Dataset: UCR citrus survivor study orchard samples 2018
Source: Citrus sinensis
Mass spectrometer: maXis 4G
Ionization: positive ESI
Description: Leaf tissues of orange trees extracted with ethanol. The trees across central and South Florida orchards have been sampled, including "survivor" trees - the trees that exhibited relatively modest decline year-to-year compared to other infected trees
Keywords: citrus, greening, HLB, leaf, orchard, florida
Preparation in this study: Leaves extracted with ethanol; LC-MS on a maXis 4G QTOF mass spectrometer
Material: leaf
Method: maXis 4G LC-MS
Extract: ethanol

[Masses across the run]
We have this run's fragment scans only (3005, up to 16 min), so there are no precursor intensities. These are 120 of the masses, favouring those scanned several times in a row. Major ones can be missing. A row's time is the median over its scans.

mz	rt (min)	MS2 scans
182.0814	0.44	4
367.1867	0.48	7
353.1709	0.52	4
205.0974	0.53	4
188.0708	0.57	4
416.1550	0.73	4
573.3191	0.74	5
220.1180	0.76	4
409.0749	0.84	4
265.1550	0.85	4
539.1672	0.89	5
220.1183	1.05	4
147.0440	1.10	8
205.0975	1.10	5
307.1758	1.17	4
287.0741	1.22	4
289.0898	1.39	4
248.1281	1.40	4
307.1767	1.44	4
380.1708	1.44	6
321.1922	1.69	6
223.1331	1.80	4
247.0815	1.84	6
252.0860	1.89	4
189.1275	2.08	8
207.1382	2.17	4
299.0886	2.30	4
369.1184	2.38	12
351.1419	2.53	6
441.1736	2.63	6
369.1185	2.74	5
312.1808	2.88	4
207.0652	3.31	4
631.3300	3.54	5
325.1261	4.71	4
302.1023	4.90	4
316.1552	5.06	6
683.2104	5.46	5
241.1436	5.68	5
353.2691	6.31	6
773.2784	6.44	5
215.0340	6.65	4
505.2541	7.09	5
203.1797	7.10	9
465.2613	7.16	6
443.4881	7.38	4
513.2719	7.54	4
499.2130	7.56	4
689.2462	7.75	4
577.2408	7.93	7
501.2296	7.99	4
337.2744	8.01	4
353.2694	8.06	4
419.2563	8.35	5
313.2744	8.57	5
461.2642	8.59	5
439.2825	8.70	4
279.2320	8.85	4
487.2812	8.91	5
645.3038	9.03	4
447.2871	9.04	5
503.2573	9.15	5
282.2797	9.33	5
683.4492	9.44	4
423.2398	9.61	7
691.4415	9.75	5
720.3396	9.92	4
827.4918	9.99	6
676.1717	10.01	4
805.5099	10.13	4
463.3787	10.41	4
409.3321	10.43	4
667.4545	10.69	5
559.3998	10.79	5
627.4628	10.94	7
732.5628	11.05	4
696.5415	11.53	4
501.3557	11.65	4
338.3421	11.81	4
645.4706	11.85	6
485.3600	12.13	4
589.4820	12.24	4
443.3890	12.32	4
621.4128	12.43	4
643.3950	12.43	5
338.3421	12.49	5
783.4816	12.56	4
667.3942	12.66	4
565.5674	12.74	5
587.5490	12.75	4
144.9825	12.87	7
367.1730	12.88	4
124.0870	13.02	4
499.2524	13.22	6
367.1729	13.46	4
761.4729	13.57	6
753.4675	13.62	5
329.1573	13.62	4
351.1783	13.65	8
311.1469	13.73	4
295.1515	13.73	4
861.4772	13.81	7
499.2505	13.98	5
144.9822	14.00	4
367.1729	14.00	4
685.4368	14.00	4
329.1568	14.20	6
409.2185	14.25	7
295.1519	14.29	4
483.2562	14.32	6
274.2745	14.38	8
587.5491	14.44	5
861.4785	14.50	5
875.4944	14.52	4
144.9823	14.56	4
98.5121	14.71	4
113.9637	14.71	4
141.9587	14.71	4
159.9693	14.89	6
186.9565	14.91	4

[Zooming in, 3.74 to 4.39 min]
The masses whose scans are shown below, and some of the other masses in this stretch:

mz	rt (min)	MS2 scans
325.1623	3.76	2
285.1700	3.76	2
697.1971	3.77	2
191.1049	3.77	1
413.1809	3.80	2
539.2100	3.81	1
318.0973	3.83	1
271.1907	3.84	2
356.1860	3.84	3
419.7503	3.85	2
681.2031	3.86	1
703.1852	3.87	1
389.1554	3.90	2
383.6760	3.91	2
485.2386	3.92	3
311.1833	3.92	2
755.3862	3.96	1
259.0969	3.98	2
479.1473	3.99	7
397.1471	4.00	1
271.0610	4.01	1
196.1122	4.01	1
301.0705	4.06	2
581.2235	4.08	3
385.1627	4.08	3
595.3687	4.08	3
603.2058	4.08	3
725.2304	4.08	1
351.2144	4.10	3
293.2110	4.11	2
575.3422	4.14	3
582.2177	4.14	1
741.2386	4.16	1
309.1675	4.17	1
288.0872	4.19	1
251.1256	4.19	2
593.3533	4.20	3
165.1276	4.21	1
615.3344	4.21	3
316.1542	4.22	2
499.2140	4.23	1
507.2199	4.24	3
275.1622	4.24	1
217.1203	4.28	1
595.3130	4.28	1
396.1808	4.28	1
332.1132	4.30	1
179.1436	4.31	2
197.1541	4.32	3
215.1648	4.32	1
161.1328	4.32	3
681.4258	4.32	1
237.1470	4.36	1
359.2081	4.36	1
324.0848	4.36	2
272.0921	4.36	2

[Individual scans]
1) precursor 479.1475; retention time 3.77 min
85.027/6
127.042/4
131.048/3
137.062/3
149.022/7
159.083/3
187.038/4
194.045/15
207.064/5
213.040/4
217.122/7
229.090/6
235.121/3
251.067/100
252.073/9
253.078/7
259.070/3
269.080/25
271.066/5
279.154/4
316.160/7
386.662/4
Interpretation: Ion formula C28H24NaO6+; adduct and structure open. A better scan would help confirm this.
Assigned peaks:
  269.080: C16H13O4+
  251.067: C14H12NaO3+
  217.122: C14H17O2+
  207.064: C11H11O4+
  187.038: C11H7O3+
  149.022: C8H5O3+
  85.027: C2H6NaO2+

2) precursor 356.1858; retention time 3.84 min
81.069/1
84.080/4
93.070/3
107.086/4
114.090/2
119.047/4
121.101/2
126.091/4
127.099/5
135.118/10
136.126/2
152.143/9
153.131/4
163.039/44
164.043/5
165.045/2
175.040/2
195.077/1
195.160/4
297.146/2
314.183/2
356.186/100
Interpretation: Small ions: 152.143 C10H18N+, 126.091 C7H12NO+, 121.101 C9H13+, 107.086 C8H11+, 93.070 C7H9+.

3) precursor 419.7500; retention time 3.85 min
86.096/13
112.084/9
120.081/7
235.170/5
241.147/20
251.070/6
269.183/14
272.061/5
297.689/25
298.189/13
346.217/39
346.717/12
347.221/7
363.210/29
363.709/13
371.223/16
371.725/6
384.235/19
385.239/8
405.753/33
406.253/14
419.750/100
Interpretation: Small ions: 120.081 C8H10N+, 86.096 C5H12N+. Possible markers: 120.081 (phenylalanine immonium), 86.096 (leucine or isoleucine immonium).

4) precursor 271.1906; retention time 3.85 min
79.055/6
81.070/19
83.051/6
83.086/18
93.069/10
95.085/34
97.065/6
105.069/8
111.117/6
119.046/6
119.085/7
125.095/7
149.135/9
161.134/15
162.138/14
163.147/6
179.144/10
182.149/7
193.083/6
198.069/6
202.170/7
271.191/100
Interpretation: Ion formula C15H27O4+; adduct and structure open.

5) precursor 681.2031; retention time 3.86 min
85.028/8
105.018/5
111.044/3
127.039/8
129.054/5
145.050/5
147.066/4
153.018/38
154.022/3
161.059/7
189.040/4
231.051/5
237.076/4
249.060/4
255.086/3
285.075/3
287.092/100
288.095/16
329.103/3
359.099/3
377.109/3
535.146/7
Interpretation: C31H37O17+; most likely C31H36O17 as [M+H]+. No structure assigned. Likely class: Flavonoids.
Assigned peaks:
  535.146: C25H27O13+ loss of C6H10O4
  287.092: C16H15O5+
  249.060: C9H13O8+
  231.051: C9H11O7+
  189.040: C7H9O6+
  161.059: C10H9O2+
  153.018: C7H5O4+
  147.066: C6H11O4+
  145.050: C6H9O4+
  129.054: C6H9O3+
  127.039: C6H7O3+
  105.018: C3H5O4+
  85.028: C4H5O2+
Ranked candidates for C31H36O17 [M+H]+:
  0.14 COc1ccc(C2CC(=O)c3c(O)cc(OC4OC(COC(=O)CC(=O)O)C(O)C(O)C4OC4OC(C)C(O)C(O)C4O)cc3O2)cc1 (in silico)
  0.86 something else

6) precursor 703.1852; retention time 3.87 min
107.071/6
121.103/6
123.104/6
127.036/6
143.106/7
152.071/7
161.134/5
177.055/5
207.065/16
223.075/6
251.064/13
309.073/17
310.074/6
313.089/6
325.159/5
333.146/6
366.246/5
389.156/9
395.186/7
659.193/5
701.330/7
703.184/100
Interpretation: Comes out with scan 5, and together they fit one molecule, C31H36O17, as [M+H]+ there and [M+Na]+ here. So this ion is probably C31H36NaO17+.
Assigned peaks:
  703.184: C31H36NaO17+ (precursor)
  659.193: C30H36NaO15+ loss of CO2
  395.186: C24H27O5+
  389.156: C19H26NaO7+
  333.146: C20H22NaO3+
  325.159: C24H21O+
  313.089: C12H18NaO8+
  309.073: C16H14NaO5+
  223.075: C15H11O2+
  207.065: C11H11O4+
  177.055: C10H9O3+
  143.106: C8H15O2+
  127.036: C4H8NaO3+

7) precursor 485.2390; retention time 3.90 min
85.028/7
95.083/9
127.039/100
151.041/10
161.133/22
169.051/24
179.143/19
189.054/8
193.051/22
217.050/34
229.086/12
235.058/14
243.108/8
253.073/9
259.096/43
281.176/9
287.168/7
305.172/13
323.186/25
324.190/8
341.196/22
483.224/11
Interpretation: Tentative composition C24H37O10+.
Assigned peaks:
  341.196: C18H29O6+ loss of C6H8O4
  281.176: C16H25O4+
  259.096: C15H15O4+
  243.108: C8H19O8+
  229.086: C14H13O3+
  217.050: C12H9O4+
  189.054: C11H9O3+
  179.143: C12H19O+
  161.133: C12H17+
  127.039: C6H7O3+
  85.028: C4H5O2+

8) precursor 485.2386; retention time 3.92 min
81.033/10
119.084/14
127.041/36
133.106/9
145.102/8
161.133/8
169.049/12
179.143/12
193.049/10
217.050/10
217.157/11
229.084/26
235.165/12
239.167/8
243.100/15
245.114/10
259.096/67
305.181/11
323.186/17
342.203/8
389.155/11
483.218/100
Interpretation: Tentative composition C24H37O10+. A better scan would help confirm this.

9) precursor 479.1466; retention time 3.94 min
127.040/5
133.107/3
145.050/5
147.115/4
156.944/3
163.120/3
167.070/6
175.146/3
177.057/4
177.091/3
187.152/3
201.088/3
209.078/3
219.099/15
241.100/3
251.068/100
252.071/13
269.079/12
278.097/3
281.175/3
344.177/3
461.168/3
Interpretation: Tentative composition C28H24NaO6+. Likely class: Pyrans.
Assigned peaks:
  269.079: C14H14NaO4+
  251.068: C14H12NaO3+
  167.070: C9H11O3+
  145.050: C6H9O4+

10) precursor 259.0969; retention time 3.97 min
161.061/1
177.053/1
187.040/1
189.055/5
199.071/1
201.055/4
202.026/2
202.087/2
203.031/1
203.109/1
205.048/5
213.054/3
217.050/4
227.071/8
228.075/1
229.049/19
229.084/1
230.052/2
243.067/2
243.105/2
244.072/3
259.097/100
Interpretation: C15H15O4+; most likely C15H14O4 as [M+H]+. No structure assigned. Likely class: Coumarins and derivatives.
Assigned peaks:
  259.097: C15H15O4+ (precursor)
  244.072: C14H12O4+•
  229.049: C13H9O4+ loss of C2H6
  227.071: C14H11O3+ loss of CH4O
  217.050: C12H9O4+ loss of C3H6
  213.054: C13H9O3+ loss of C2H6O
  202.026: C11H6O4+•
  201.055: C12H9O3+ loss of C3H6O
  189.055: C11H9O3+ loss of C4H6O
Ranked candidates for C15H14O4 [M+H]+:
  0.24 Xanthoxyletin, COc1c2c(cc3oc(=O)ccc13)OC(C)(C)C=C2
  0.07 5-Methoxyseselin, COc1cc2c(c3oc(=O)ccc13)C=CC(C)(C)O2
  0.69 something else

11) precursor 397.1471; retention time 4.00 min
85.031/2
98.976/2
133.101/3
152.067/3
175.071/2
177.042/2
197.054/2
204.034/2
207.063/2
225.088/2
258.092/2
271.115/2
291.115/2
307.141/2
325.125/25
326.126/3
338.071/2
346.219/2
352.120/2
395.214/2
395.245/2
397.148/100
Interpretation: Small ions: 133.101 C10H13+.

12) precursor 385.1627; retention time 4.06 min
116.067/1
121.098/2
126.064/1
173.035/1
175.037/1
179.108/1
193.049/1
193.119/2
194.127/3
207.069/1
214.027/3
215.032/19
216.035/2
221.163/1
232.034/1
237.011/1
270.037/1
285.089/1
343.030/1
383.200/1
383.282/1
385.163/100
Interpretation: Ion formula C20H26NaO6+; adduct and structure open.
Assigned peaks:
  385.163: C20H26NaO6+ (precursor)
  215.032: C10H8NaO4+ loss of C10H18O2
  193.119: C10H18NaO2+ loss of C10H8O4
  193.049: C10H9O4+ loss of C10H17NaO2
  175.037: C8H8NaO3+

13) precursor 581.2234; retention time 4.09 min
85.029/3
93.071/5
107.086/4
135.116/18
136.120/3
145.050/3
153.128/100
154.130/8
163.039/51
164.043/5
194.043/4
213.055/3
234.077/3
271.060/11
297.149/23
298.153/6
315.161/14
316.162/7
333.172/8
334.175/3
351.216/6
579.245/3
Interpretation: C28H37O13+; most likely C28H36O13 as [M+H]+. No structure assigned.
Assigned peaks:
  351.216: C20H31O5+
  297.149: C19H21O3+
  271.060: C15H11O5+
  163.039: C9H7O3+
  153.128: C10H17O+
  135.116: C10H15+

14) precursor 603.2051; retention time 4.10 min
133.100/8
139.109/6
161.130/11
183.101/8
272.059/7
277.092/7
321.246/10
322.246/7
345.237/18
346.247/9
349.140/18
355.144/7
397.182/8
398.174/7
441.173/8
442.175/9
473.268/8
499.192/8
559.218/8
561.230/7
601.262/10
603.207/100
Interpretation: Appears at about the same time as scan 13, and the two masses fit one molecule, C28H36O13, as [M+H]+ there and [M+Na]+ here. So this ion is probably C28H36NaO13+.

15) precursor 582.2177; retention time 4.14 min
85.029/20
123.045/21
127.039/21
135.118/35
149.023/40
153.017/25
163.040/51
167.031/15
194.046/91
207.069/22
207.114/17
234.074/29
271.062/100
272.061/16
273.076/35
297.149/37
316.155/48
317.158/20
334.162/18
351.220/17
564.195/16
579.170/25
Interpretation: Tentative composition C27H36NO13+.
Assigned peaks:
  351.220: C23H29NO2+•
  316.155: C18H22NO4+
  297.149: C19H21O3+
  273.076: C15H13O5+
  272.061: C7H14NO10+
  194.046: C9H8NO4+
  149.023: C8H5O3+
  127.039: C6H7O3+
  85.029: C4H5O2+

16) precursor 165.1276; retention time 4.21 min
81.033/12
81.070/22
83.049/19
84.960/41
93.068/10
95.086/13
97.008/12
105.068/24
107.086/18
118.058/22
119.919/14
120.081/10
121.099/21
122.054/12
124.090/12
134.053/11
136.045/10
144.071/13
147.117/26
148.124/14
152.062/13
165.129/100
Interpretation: Losses from the precursor: H2O to 147.117. Small ions: 147.117 C11H15+, 120.081 C8H10N+, 107.086 C8H11+, 95.086 C7H11+, 83.049 C5H7O+, 81.070 C6H9+. Possible markers: 120.081 (phenylalanine immonium).

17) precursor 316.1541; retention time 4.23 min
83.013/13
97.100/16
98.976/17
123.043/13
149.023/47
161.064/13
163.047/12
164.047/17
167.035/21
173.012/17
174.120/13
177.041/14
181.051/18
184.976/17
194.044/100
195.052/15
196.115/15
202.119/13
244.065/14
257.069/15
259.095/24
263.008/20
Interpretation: Tentative composition C18H22NO4+.

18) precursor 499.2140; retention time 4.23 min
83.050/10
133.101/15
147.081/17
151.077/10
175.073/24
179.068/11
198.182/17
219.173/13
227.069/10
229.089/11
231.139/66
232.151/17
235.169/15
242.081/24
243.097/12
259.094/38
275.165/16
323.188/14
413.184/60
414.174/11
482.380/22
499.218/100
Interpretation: Small ions: 133.101 C10H13+.

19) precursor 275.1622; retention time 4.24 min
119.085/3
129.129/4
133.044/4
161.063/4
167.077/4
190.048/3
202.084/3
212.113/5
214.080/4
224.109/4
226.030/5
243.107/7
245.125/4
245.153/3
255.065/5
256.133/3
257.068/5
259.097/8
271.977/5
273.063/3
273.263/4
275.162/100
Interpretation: Losses from the precursor: CH2O to 245.153. Small ions: 119.085 C9H11+.

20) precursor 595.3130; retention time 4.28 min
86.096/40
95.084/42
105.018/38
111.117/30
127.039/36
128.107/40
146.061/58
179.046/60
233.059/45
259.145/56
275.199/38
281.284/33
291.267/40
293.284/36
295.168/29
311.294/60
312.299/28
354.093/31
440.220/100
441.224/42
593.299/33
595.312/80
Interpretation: Small ions: 128.107 C7H14NO+, 127.039 C6H7O3+, 111.117 C8H15+, 105.018 C3H5O4+, 86.096 C5H12N+. Possible markers: 86.096 (leucine or isoleucine immonium).

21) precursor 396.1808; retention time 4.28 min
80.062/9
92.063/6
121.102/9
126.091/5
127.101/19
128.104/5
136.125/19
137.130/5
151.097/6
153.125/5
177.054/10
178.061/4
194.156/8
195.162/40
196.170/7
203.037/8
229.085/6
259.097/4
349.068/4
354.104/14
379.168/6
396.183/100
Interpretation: Tentative composition C23H26NO5+.

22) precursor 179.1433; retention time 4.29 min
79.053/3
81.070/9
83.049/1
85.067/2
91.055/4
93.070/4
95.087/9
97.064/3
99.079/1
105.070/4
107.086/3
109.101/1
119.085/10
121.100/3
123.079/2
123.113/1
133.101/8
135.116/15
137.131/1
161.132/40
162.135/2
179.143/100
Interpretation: Ion formula C12H19O+; adduct and structure open. Possibly formed in the source.
Assigned peaks:
  179.143: C12H19O+ (precursor)
  161.132: C12H17+ loss of H2O
  135.116: C10H15+ loss of C2H4O
  133.101: C10H13+ loss of C2H6O
  123.079: C8H11O+ loss of C4H8
  121.100: C9H13+ loss of C3H6O
  119.085: C9H11+ loss of C3H8O
  107.086: C8H11+ loss of C4H8O
  105.070: C8H9+ loss of C4H10O
  97.064: C6H9O+ loss of C6H10
  93.070: C7H9+ loss of C5H10O
  91.055: C7H7+ loss of C5H12O
  81.070: C6H9+ loss of C6H10O

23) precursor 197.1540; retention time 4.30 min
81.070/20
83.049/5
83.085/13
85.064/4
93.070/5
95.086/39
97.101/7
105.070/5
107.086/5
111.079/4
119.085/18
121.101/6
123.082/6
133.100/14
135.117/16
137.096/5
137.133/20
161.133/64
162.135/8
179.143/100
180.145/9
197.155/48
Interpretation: Ion formula C12H21O2+; adduct and structure open.
Assigned peaks:
  197.155: C12H21O2+ (precursor)
  179.143: C12H19O+ loss of H2O
  161.133: C12H17+ loss of 2 H2O
  137.133: C10H17+ loss of C2H4O2
  137.096: C9H13O+ loss of C3H8O
  135.117: C10H15+ loss of C2H6O2
  133.100: C10H13+
  121.101: C9H13+ loss of C3H8O2
  119.085: C9H11+
  107.086: C8H11+ loss of C4H10O2
  105.070: C8H9+
  97.101: C7H13+ loss of C5H8O2
  95.086: C7H11+ loss of C5H10O2
  93.070: C7H9+ loss of C5H12O2
  85.064: C5H9O+ loss of C7H12O
  83.085: C6H11+ loss of C6H10O2
  83.049: C5H7O+ loss of C7H14O
  81.070: C6H9+ loss of C6H12O2

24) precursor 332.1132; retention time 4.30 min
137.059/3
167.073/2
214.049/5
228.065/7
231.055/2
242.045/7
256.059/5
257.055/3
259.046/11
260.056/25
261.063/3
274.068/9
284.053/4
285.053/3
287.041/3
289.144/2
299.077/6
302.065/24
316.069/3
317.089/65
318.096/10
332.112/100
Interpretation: C17H18NO6+; most likely C17H17NO6 as [M+H]+. No structure assigned. Likely class: Quinolines and derivatives.
Assigned peaks:
  332.112: C17H18NO6+ (precursor)
  318.096: C16H16NO6+ loss of CH2
  317.089: C16H15NO6+•
  260.056: C13H10NO5+ loss of C4H8O
  242.045: C13H8NO4+ loss of C4H10O2
  228.065: C13H10NO3+ loss of C4H8O3
  137.059: C8H9O2+ loss of C9H9NO4

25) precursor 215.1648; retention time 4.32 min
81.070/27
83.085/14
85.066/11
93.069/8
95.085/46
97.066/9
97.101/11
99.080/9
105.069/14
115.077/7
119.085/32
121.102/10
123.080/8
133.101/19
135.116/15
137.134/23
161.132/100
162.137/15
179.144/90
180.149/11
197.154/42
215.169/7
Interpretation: C12H23O3+; most likely C12H22O3 as [M+H]+. No structure assigned.
Assigned peaks:
  197.154: C12H21O2+ loss of H2O
  179.144: C12H19O+ loss of 2 H2O
  161.132: C12H17+ loss of 3 H2O
  133.101: C10H13+
  121.102: C9H13+
  119.085: C9H11+
  99.080: C6H11O+ loss of C6H12O2
  97.101: C7H13+ loss of C5H10O3
  97.066: C6H9O+ loss of C6H14O2
  95.085: C7H11+ loss of C5H12O3
  93.069: C7H9+
  85.066: C5H9O+ loss of C7H14O2
  83.085: C6H11+ loss of C6H12O3
  81.070: C6H9+ loss of C6H14O3

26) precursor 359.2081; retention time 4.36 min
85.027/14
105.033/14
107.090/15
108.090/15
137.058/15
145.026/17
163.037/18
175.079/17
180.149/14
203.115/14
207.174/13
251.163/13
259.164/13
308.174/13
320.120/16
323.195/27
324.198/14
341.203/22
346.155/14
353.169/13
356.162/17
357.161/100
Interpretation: Unassigned.

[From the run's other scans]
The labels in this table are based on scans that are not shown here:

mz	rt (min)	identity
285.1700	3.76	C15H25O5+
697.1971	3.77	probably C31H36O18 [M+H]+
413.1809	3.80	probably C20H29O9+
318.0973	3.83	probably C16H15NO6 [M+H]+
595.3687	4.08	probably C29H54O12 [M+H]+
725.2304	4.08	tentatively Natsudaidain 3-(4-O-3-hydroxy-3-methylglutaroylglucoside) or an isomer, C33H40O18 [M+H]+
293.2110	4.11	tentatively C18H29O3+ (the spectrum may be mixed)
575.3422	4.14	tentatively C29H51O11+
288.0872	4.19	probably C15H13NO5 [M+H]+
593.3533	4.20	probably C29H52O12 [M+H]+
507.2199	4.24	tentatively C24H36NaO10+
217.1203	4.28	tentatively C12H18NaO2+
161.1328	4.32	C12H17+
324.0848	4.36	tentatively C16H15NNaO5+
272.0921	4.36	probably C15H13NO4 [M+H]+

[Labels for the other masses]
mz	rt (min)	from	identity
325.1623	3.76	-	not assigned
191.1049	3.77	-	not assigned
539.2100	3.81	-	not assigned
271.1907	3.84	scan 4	probably C15H27O4+
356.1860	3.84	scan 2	not assigned
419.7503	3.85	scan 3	not assigned
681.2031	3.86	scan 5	probably C31H36O17 [M+H]+
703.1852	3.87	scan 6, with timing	probably [M+Na]+ of the molecule that gives 681.2031 (C31H36O17)
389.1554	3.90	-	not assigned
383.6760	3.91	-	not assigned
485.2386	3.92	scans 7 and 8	tentatively C24H37O10+
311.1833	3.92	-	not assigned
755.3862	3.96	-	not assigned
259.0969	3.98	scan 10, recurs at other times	probably C15H14O4 [M+H]+ (perhaps background, or a peak's tail)
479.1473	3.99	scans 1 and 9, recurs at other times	probably C28H24NaO6+ (perhaps background, or a peak's tail)
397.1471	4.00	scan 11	not assigned
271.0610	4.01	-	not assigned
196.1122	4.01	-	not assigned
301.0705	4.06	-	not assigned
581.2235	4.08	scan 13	probably C28H36O13 [M+H]+
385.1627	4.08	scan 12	C20H26NaO6+
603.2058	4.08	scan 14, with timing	probably [M+Na]+ of the molecule that gives 581.2235 (C28H36O13)
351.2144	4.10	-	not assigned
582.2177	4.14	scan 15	tentatively C27H36NO13+
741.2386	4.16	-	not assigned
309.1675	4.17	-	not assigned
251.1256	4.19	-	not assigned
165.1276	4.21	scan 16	not assigned
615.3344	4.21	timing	probably [M+Na]+ of the molecule that gives 593.3533 (C29H52O12)
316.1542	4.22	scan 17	tentatively C18H22NO4+
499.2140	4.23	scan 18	not assigned
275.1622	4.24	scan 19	not assigned
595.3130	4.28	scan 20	not assigned
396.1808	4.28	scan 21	tentatively C23H26NO5+
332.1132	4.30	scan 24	probably C17H17NO6 [M+H]+
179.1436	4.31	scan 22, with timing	probably [M+H-2H2O]+ of the molecule that gives 215.1648 (C12H22O3)
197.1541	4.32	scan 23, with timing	probably [M+H-H2O]+ of the molecule that gives 215.1648 (C12H22O3)
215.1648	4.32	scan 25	probably C12H22O3 [M+H]+
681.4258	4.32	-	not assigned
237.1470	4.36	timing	probably [M+Na]+ of the molecule that gives 215.1648 (C12H22O3)
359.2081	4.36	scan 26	not assigned

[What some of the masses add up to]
- At 3.86 min, 2 masses probably come from one molecule, C31H36O17: 681.2031 [M+H]+ and 703.1852 [M+Na]+.
- At 4.08 min, 2 masses probably come from one molecule, C28H36O13: 581.2235 [M+H]+ and 603.2058 [M+Na]+.
- At 4.20 min, 2 masses probably come from one molecule, C29H52O12: 593.3533 [M+H]+ and 615.3344 [M+Na]+.
- At 4.32 min, 4 masses probably come from one molecule, C12H22O3: 215.1648 [M+H]+, 237.1470 [M+Na]+, 197.1541 [M+H-H2O]+ and 179.1436 [M+H-2H2O]+.